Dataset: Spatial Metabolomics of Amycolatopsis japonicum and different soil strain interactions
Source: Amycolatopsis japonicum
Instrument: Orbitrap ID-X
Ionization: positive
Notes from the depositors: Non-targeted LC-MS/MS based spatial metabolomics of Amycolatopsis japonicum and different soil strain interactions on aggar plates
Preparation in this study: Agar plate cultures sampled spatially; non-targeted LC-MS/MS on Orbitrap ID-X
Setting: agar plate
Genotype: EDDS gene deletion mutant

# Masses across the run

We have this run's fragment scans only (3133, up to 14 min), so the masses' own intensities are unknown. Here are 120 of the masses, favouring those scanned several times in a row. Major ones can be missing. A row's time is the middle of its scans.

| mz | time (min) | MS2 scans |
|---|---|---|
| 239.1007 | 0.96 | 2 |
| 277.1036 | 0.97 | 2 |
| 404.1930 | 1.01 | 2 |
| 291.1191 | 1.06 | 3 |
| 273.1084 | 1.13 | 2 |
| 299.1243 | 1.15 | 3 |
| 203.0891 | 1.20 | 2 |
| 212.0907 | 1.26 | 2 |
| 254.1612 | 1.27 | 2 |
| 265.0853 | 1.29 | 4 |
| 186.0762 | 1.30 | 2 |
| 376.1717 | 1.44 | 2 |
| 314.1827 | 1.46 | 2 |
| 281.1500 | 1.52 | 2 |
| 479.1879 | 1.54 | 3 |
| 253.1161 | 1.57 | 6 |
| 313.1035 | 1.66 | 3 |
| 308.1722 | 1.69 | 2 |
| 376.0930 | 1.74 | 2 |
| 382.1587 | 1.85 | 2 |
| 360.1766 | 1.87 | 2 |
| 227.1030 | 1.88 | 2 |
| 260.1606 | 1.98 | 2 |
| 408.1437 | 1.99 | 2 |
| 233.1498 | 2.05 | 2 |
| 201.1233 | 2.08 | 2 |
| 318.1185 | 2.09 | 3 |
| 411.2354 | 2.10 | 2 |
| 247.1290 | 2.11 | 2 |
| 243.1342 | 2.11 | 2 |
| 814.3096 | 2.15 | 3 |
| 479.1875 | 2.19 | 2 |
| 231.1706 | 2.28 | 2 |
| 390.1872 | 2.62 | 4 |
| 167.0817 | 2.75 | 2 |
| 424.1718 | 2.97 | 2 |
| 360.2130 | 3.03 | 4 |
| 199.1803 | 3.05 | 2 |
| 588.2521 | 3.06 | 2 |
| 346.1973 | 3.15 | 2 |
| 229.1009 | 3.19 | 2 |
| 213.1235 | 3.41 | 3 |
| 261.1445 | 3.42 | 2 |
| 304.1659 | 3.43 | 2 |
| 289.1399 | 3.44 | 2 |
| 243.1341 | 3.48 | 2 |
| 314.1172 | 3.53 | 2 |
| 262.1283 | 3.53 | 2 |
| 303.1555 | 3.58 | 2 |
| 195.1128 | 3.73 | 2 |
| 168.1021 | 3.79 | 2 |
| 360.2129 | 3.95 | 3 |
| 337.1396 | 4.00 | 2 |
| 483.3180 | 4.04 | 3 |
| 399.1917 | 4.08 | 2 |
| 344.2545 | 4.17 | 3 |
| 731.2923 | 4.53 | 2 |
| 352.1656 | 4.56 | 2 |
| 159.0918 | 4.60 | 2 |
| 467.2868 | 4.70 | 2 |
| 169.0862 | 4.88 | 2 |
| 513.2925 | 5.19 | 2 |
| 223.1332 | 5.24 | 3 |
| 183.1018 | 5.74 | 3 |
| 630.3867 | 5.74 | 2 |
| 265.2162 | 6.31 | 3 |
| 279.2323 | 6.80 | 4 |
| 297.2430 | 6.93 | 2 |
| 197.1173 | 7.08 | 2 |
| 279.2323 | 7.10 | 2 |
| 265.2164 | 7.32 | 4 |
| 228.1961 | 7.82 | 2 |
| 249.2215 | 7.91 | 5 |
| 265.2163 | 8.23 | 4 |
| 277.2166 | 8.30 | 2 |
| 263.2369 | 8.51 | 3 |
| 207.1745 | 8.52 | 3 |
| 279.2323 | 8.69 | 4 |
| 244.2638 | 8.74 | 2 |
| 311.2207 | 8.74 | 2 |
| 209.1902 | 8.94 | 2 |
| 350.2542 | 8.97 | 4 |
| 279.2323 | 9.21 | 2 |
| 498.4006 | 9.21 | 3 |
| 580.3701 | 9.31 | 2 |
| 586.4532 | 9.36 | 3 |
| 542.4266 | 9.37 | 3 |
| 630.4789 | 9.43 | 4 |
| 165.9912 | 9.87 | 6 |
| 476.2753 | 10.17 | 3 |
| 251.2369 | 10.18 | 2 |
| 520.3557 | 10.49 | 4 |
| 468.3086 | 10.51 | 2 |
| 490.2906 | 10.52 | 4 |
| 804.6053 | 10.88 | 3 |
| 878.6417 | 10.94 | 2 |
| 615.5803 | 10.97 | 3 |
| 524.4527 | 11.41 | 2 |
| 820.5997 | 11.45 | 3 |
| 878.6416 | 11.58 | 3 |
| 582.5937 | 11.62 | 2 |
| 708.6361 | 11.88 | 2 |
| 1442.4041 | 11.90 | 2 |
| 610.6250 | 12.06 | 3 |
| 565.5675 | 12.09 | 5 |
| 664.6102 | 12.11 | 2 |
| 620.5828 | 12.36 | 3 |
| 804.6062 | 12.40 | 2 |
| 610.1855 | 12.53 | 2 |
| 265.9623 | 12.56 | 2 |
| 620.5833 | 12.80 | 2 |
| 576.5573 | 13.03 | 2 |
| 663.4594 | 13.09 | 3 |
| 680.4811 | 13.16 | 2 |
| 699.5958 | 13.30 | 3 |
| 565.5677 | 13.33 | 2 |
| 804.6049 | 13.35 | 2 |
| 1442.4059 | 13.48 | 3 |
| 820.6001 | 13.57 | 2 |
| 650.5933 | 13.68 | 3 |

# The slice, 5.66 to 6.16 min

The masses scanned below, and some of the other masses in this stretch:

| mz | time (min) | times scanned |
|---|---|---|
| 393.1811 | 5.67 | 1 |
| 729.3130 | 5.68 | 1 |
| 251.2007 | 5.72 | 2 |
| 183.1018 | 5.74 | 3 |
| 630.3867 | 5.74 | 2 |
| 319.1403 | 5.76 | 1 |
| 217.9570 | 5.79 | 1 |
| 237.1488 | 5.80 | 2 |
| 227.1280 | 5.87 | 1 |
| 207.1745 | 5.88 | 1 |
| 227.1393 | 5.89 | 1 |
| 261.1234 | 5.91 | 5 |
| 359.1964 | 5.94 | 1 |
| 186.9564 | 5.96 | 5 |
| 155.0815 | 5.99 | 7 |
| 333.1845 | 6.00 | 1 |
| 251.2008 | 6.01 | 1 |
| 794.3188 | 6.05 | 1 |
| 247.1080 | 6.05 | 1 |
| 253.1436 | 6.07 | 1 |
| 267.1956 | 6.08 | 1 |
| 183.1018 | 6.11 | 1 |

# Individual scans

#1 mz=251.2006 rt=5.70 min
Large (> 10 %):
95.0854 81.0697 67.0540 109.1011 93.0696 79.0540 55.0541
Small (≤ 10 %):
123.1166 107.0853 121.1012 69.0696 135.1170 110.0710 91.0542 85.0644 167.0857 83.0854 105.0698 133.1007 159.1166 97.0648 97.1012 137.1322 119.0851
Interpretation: Composition C16H27O2+; not identified further. (p = 1.00). Class: Fatty Acyls.
Fragment ions: 55.0541: C4H7+; 67.0540: C5H7+; 69.0696: C5H9+; 79.0540: C6H7+; 81.0697: C6H9+; 85.0644: C5H9O+; 91.0542: C7H7+; 93.0696: C7H9+; 95.0854: C7H11+; 107.0853: C8H11+; 109.1011: C8H13+; 121.1012: C9H13+; 123.1166: C9H15+; 135.1170: C10H15+

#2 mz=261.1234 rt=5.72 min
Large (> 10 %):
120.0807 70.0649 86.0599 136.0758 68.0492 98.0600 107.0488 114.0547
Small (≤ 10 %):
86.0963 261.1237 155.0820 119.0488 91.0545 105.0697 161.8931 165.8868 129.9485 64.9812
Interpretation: Composition C14H17N2O3+; not identified further. (p = 1.00). Class: Carboxylic acids and derivatives. May be an in-source fragment.
Fragment ions: 68.0492: C4H6N+; 70.0649: C4H8N+; 86.0599: C4H8NO+; 86.0963: C5H12N+; 98.0600: C5H8NO+; 107.0488: C7H7O+; 114.0547: C5H8NO2+; 120.0807: C8H10N+; 136.0758: C8H10NO+; 155.0820: C7H11N2O2+; 261.1237: C14H17N2O3+ precursor

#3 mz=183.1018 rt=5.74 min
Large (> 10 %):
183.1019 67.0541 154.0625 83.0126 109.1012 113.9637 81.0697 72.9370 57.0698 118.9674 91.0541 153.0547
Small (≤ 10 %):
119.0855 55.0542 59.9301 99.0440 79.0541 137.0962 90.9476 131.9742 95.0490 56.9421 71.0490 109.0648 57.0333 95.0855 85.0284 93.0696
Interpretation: Likely formula C10H14O3 ([M+H]+, ion C10H15O3+). (p = 0.93).
Fragment ions: 55.0542: C4H7+; 57.0333: C3H5O+; 57.0698: C4H9+; 67.0541: C5H7+; 71.0490: C4H7O+; 79.0541: C6H7+; 81.0697: C6H9+; 83.0126: C4H3O2+; 85.0284: C4H5O2+ (C6H10O lost); 91.0541: C7H7+ (C3H8O3 lost); 93.0696: C7H9+ (C3H6O3 lost); 95.0490: C6H7O+ (C4H8O2 lost); 95.0855: C7H11+ (C3H4O3 lost); 99.0440: C5H7O2+ (C5H8O lost); 109.0648: C7H9O+ (C3H6O2 lost); 109.1012: C8H13+ (C2H2O3 lost); 119.0855: C9H11+ (CH2O2 + H2O lost); 137.0962: C9H13O+ (CH2O2 lost); 153.0547: C8H9O3+ (C2H6 lost); 154.0625: C8H10O3+•; 183.1019: C10H15O3+ precursor

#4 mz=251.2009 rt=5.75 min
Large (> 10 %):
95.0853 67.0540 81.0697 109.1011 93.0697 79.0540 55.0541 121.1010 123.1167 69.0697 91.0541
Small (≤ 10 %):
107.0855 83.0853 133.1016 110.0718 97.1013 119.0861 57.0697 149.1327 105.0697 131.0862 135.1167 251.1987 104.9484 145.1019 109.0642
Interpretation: Composition C16H27O2+; not identified further. (p = 1.00). Class: Fatty Acyls.
Fragment ions: 55.0541: C4H7+; 57.0697: C4H9+; 67.0540: C5H7+; 69.0697: C5H9+; 79.0540: C6H7+; 81.0697: C6H9+; 83.0853: C6H11+; 91.0541: C7H7+; 93.0697: C7H9+; 95.0853: C7H11+; 97.1013: C7H13+; 105.0697: C8H9+; 107.0855: C8H11+; 109.1011: C8H13+; 119.0861: C9H11+; 121.1010: C9H13+; 123.1167: C9H15+; 131.0862: C10H11+; 133.1016: C10H13+; 135.1167: C10H15+; 149.1327: C11H17+; 251.1987: C16H27O2+ precursor

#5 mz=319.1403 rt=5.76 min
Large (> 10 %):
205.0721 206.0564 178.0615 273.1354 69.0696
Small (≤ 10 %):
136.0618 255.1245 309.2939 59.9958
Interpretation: Likely formula C15H18N4O4 ([M+H]+, ion C15H19N4O4+). (p = 0.95). Class: Carboxylic acids and derivatives.
Fragment ions: 69.0696: C5H9+; 178.0615: C8H8N3O2+; 205.0721: C9H9N4O2+; 206.0564: C9H8N3O3+; 255.1245: C14H15N4O+ (CH2O2 + H2O lost)

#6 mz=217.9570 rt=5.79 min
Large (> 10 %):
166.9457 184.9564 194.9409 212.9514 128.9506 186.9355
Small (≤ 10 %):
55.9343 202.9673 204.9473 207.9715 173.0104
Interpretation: Likely inorganic or metal-containing ion. (p = 0.80)

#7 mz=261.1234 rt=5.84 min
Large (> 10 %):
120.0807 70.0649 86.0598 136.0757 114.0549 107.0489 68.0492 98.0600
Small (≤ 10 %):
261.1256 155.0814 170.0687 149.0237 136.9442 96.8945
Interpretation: Composition C14H17N2O3+; not identified further. (p = 1.00). Class: Carboxylic acids and derivatives.
Fragment ions: 68.0492: C4H6N+; 70.0649: C4H8N+; 86.0598: C4H8NO+; 98.0600: C5H8NO+; 107.0489: C7H7O+; 114.0549: C5H8NO2+; 120.0807: C8H10N+; 136.0757: C8H10NO+; 155.0814: C7H11N2O2+; 261.1256: C14H17N2O3+ precursor

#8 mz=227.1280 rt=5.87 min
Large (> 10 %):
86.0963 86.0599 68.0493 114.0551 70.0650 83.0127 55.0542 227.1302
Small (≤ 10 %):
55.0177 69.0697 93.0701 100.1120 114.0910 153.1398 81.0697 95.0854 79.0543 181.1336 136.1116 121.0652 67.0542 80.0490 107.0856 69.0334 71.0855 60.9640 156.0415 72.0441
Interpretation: Small ions: 136.1116 C9H14N+, 121.0652 C8H9O+, 95.0854 C7H11+, 93.0701 C7H9+, 86.0963 C5H12N+, 83.0127 C4H3O2+, 81.0697 C6H9+, 79.0543 C6H7+, 70.0650 C4H8N+, 69.0697 C5H9+, 68.0493 C4H6N+, 55.0542 C4H7+, 55.0177 C3H3O+. Possible markers: 86.0963 (leucine or isoleucine immonium). Formula: undetermined. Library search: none.

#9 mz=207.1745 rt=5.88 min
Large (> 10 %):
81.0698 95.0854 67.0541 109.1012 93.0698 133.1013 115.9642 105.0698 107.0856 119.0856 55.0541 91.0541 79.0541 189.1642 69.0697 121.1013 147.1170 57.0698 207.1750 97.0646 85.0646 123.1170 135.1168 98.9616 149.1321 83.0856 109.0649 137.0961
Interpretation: Composition C14H23O+; not identified further. (p = 1.00).
Fragment ions: 55.0541: C4H7+; 57.0698: C4H9+; 67.0541: C5H7+; 69.0697: C5H9+; 79.0541: C6H7+; 81.0698: C6H9+; 83.0856: C6H11+; 85.0646: C5H9O+; 91.0541: C7H7+; 93.0698: C7H9+; 95.0854: C7H11+; 97.0646: C6H9O+; 105.0698: C8H9+; 107.0856: C8H11+; 109.0649: C7H9O+ (C7H14 lost); 109.1012: C8H13+ (C6H10O lost); 119.0856: C9H11+ (C5H12O lost); 121.1013: C9H13+ (C5H10O lost); 123.1170: C9H15+ (C5H8O lost); 133.1013: C10H13+ (C4H10O lost); 135.1168: C10H15+ (C4H8O lost); 137.0961: C9H13O+ (C5H10 lost); 147.1170: C11H15+ (C3H8O lost); 149.1321: C11H17+ (C3H6O lost); 189.1642: C14H21+ (H2O lost); 207.1750: C14H23O+ precursor

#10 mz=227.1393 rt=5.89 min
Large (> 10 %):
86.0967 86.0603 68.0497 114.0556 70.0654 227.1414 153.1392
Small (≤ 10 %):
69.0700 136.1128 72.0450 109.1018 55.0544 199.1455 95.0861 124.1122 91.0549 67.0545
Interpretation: Level 3: C11H18N2O3 | [M+H]+ | cyclo(L-Leu-L-4-Hyp) or isomer | CC(C)CC1NC(=O)C2CC(O)CN2C1=O. (Organic acids and derivatives > Carboxylic acids and derivatives).
Fragment ions: 68.0497: C4H6N+; 86.0603: C4H8NO+; 86.0967: C5H12N+; 114.0556: C5H8NO2+; 136.1128: C9H14N+ (C2H5NO3 lost); 153.1392: C9H17N2+ (C2H2O3 lost); 227.1414: C11H19N2O3+ precursor

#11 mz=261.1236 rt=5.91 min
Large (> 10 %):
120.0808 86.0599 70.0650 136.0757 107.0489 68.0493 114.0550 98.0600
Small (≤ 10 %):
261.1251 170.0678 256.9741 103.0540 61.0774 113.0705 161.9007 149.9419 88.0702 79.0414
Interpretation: Likely formula C14H16N2O3 ([M+H]+, ion C14H17N2O3+). (p = 0.94). Class: Carboxylic acids and derivatives.
Fragment ions: 68.0493: C4H6N+; 70.0650: C4H8N+; 86.0599: C4H8NO+; 98.0600: C5H8NO+; 103.0540: C8H7+; 107.0489: C7H7O+; 113.0705: C5H9N2O+; 114.0550: C5H8NO2+; 120.0808: C8H10N+; 136.0757: C8H10NO+; 261.1251: C14H17N2O3+ precursor

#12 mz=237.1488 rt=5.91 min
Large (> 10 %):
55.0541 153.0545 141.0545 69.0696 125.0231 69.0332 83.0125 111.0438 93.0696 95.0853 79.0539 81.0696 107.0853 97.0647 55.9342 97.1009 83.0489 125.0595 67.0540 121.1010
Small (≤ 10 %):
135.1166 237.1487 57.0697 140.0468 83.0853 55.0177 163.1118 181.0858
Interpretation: Composition C14H21O3+; not identified further. (p = 1.00).
Fragment ions: 55.0177: C3H3O+; 55.0541: C4H7+; 57.0697: C4H9+; 67.0540: C5H7+; 69.0332: C4H5O+; 69.0696: C5H9+; 79.0539: C6H7+; 81.0696: C6H9+; 83.0125: C4H3O2+; 83.0489: C5H7O+; 83.0853: C6H11+; 93.0696: C7H9+; 95.0853: C7H11+; 97.0647: C6H9O+; 97.1009: C7H13+; 107.0853: C8H11+; 111.0438: C6H7O2+; 121.1010: C9H13+; 125.0231: C6H5O3+; 125.0595: C7H9O2+; 135.1166: C10H15+; 141.0545: C7H9O3+ (C7H12 lost); 153.0545: C8H9O3+ (C6H12 lost); 163.1118: C11H15O+ (C3H6O2 lost); 181.0858: C10H13O3+ (C4H8 lost); 237.1487: C14H21O3+ precursor

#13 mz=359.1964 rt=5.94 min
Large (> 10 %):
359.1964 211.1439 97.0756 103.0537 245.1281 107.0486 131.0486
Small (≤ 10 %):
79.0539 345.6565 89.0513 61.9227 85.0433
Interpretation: Composition C20H27N2O4+; not identified further. (p = 0.99).
Fragment ions: 79.0539: C6H7+; 97.0756: C5H9N2+; 103.0537: C8H7+; 107.0486: C7H7O+; 131.0486: C9H7O+; 211.1439: C11H19N2O2+; 245.1281: C14H17N2O2+; 359.1964: C20H27N2O4+ precursor

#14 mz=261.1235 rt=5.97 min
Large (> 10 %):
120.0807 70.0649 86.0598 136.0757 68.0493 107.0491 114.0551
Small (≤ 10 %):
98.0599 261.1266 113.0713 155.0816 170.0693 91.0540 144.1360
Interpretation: Likely formula C14H16N2O3 ([M+H]+, ion C14H17N2O3+). (p = 0.94). Class: Carboxylic acids and derivatives.
Fragment ions: 68.0493: C4H6N+; 70.0649: C4H8N+; 86.0598: C4H8NO+; 98.0599: C5H8NO+; 107.0491: C7H7O+; 113.0713: C5H9N2O+; 114.0551: C5H8NO2+; 120.0807: C8H10N+; 136.0757: C8H10NO+; 155.0816: C7H11N2O2+

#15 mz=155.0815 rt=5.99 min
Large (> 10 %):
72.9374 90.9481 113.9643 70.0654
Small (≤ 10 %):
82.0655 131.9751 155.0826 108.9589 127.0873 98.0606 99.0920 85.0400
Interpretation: Best ion formula, uncertain: C7H11N2O2+. Some main peaks are unassigned, so the spectrum may be mixed.

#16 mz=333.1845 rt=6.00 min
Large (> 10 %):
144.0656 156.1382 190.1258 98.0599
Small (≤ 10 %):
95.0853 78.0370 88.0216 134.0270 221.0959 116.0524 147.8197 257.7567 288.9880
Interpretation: Candidate ion formulas, none certain: C15H29N2O4S+, score 0.80. If right, neutral C15H28N2O4S, [M+H]+. Under C15H29N2O4S+: fragment formulas: 221.0959 C8H17N2O3S+, 190.1258 C9H20NOS+, 156.1382 C9H18NO+, 144.0656 C6H10NO3+, 134.0270 C4H8NO2S+, 98.0599 C5H8NO+, 95.0853 C7H11+, 88.0216 C3H6NS+, 78.0370 C2H8NS+. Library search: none.

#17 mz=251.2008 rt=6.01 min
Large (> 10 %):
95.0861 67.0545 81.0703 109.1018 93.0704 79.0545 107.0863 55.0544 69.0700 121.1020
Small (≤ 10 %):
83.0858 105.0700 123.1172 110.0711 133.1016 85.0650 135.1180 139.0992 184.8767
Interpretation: Composition C16H27O2+; not identified further. (p = 1.00). Class: Fatty Acyls.
Fragment ions: 55.0544: C4H7+; 67.0545: C5H7+; 69.0700: C5H9+; 79.0545: C6H7+; 81.0703: C6H9+; 83.0858: C6H11+; 85.0650: C5H9O+; 93.0704: C7H9+; 95.0861: C7H11+; 105.0700: C8H9+; 107.0863: C8H11+; 109.1018: C8H13+; 121.1020: C9H13+; 123.1172: C9H15+; 133.1016: C10H13+

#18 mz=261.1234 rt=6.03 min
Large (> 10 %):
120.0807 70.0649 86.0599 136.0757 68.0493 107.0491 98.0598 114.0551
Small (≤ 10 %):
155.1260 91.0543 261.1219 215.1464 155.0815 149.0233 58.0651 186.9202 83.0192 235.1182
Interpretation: Composition C14H17N2O3+; not identified further. (p = 1.00). Class: Carboxylic acids and derivatives.
Fragment ions: 68.0493: C4H6N+; 70.0649: C4H8N+; 86.0599: C4H8NO+; 91.0543: C7H7+; 98.0598: C5H8NO+; 107.0491: C7H7O+; 114.0551: C5H8NO2+; 120.0807: C8H10N+; 136.0757: C8H10NO+; 149.0233: C8H5O3+; 155.0815: C7H11N2O2+; 261.1219: C14H17N2O3+ precursor

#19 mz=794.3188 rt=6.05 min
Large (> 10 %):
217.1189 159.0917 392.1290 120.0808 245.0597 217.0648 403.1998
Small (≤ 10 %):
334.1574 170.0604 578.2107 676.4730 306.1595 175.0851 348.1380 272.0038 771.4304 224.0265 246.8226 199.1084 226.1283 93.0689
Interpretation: Small ions: 159.0917 C10H11N2+, 120.0808 C8H10N+. Possible markers: 159.0917 (tryptophan immonium), 120.0808 (phenylalanine immonium). Formula: undetermined. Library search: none.

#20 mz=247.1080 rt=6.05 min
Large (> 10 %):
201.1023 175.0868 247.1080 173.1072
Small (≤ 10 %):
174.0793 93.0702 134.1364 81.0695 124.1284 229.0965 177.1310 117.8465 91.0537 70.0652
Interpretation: Likely formula C13H14N2O3 ([M+H]+, ion C13H15N2O3+). (p = 0.96).
Fragment ions: 81.0695: C6H9+; 93.0702: C7H9+; 173.1072: C11H13N2+ (C2H2O3 lost); 175.0868: C10H11N2O+ (C3H4O2 lost); 201.1023: C12H13N2O+ (CH2O2 lost); 229.0965: C13H13N2O2+ (H2O lost); 247.1080: C13H15N2O3+ precursor
Chance of each structure for C13H14N2O3 [M+H]+: Cc1nc2cccc(OC(C)C(=O)O)c2nc1C (in silico), p=6%; 2-[(6-methoxyquinolin-8-yl)amino]propanoic acid, COc1cc(NC(C)C(=O)O)c2ncccc2c1, p=4%; other, p=90%

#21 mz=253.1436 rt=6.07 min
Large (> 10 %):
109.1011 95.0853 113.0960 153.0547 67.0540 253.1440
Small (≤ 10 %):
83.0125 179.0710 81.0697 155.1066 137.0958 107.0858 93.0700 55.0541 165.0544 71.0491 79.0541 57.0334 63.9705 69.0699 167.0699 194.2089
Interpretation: Likely formula C14H20O4 ([M+H]+, ion C14H21O4+). (p = 0.86).
Fragment ions: 67.0540: C5H7+; 81.0697: C6H9+; 83.0125: C4H3O2+; 95.0853: C7H11+; 109.1011: C8H13+; 113.0960: C7H13O+; 153.0547: C8H9O3+; 155.1066: C9H15O2+ (C5H6O2 lost); 179.0710: C10H11O3+ (C4H10O lost); 253.1440: C14H21O4+ precursor
Chance of each structure for C14H20O4 [M+H]+: 4-hydroxy-3-methyl-6-[(5R)-5-methyl-6-oxoheptyl]pyran-2-one, CC(=O)C(C)CCCCc1cc(O)c(C)c(=O)o1, p=44%; other, p=56%

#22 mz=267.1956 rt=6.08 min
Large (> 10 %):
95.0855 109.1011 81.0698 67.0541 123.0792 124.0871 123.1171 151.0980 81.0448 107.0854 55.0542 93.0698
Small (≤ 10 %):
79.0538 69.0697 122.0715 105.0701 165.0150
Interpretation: Composition C16H27O3+; not identified further. (p = 0.99).
Fragment ions: 55.0542: C4H7+; 67.0541: C5H7+; 69.0697: C5H9+; 79.0538: C6H7+; 81.0698: C6H9+; 93.0698: C7H9+; 95.0855: C7H11+; 105.0701: C8H9+; 107.0854: C8H11+; 109.1011: C8H13+; 123.1171: C9H15+

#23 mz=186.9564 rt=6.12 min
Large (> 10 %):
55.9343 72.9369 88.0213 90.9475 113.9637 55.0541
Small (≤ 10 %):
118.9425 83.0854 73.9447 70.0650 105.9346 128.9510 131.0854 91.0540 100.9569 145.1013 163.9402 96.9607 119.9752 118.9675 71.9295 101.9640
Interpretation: Likely inorganic or metal-containing ion. (p = 0.80)

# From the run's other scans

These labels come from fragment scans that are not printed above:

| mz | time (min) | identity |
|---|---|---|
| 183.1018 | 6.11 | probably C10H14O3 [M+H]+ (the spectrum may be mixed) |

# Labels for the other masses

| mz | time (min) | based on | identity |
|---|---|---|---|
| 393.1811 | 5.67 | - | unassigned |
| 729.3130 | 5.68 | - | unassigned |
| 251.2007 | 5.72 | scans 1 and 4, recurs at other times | C16H27O2+ (perhaps background, or a peak's tail) |
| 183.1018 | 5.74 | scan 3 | probably C10H14O3 [M+H]+ |
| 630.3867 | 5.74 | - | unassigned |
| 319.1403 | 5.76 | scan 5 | probably C15H18N4O4 [M+H]+ |
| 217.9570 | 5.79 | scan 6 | probably an inorganic or metal-containing ion |
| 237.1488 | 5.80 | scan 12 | C14H21O3+ |
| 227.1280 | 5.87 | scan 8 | unassigned |
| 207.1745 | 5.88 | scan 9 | C14H23O+ |
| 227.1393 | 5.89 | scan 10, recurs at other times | tentatively cyclo(L-Leu-L-4-Hyp) or an isomer, C11H18N2O3 [M+H]+ (perhaps background, or a peak's tail) |
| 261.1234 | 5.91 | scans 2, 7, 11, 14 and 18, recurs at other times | probably C14H16N2O3 [M+H]+ (perhaps background, or a peak's tail) |
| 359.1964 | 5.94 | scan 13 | C20H27N2O4+ |
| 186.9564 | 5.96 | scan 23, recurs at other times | probably an inorganic or metal-containing ion (perhaps background, or a peak's tail) |
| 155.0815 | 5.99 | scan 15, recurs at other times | tentatively C7H11N2O2+ (the spectrum may be mixed) (perhaps background, or a peak's tail) |
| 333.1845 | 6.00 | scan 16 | unassigned |
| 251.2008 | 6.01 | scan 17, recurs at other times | C16H27O2+ (perhaps background, or a peak's tail) |
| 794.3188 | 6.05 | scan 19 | unassigned |
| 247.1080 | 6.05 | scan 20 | probably C13H14N2O3 [M+H]+ |
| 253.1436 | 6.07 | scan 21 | probably C14H20O4 [M+H]+ |
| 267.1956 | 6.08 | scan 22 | C16H27O3+ |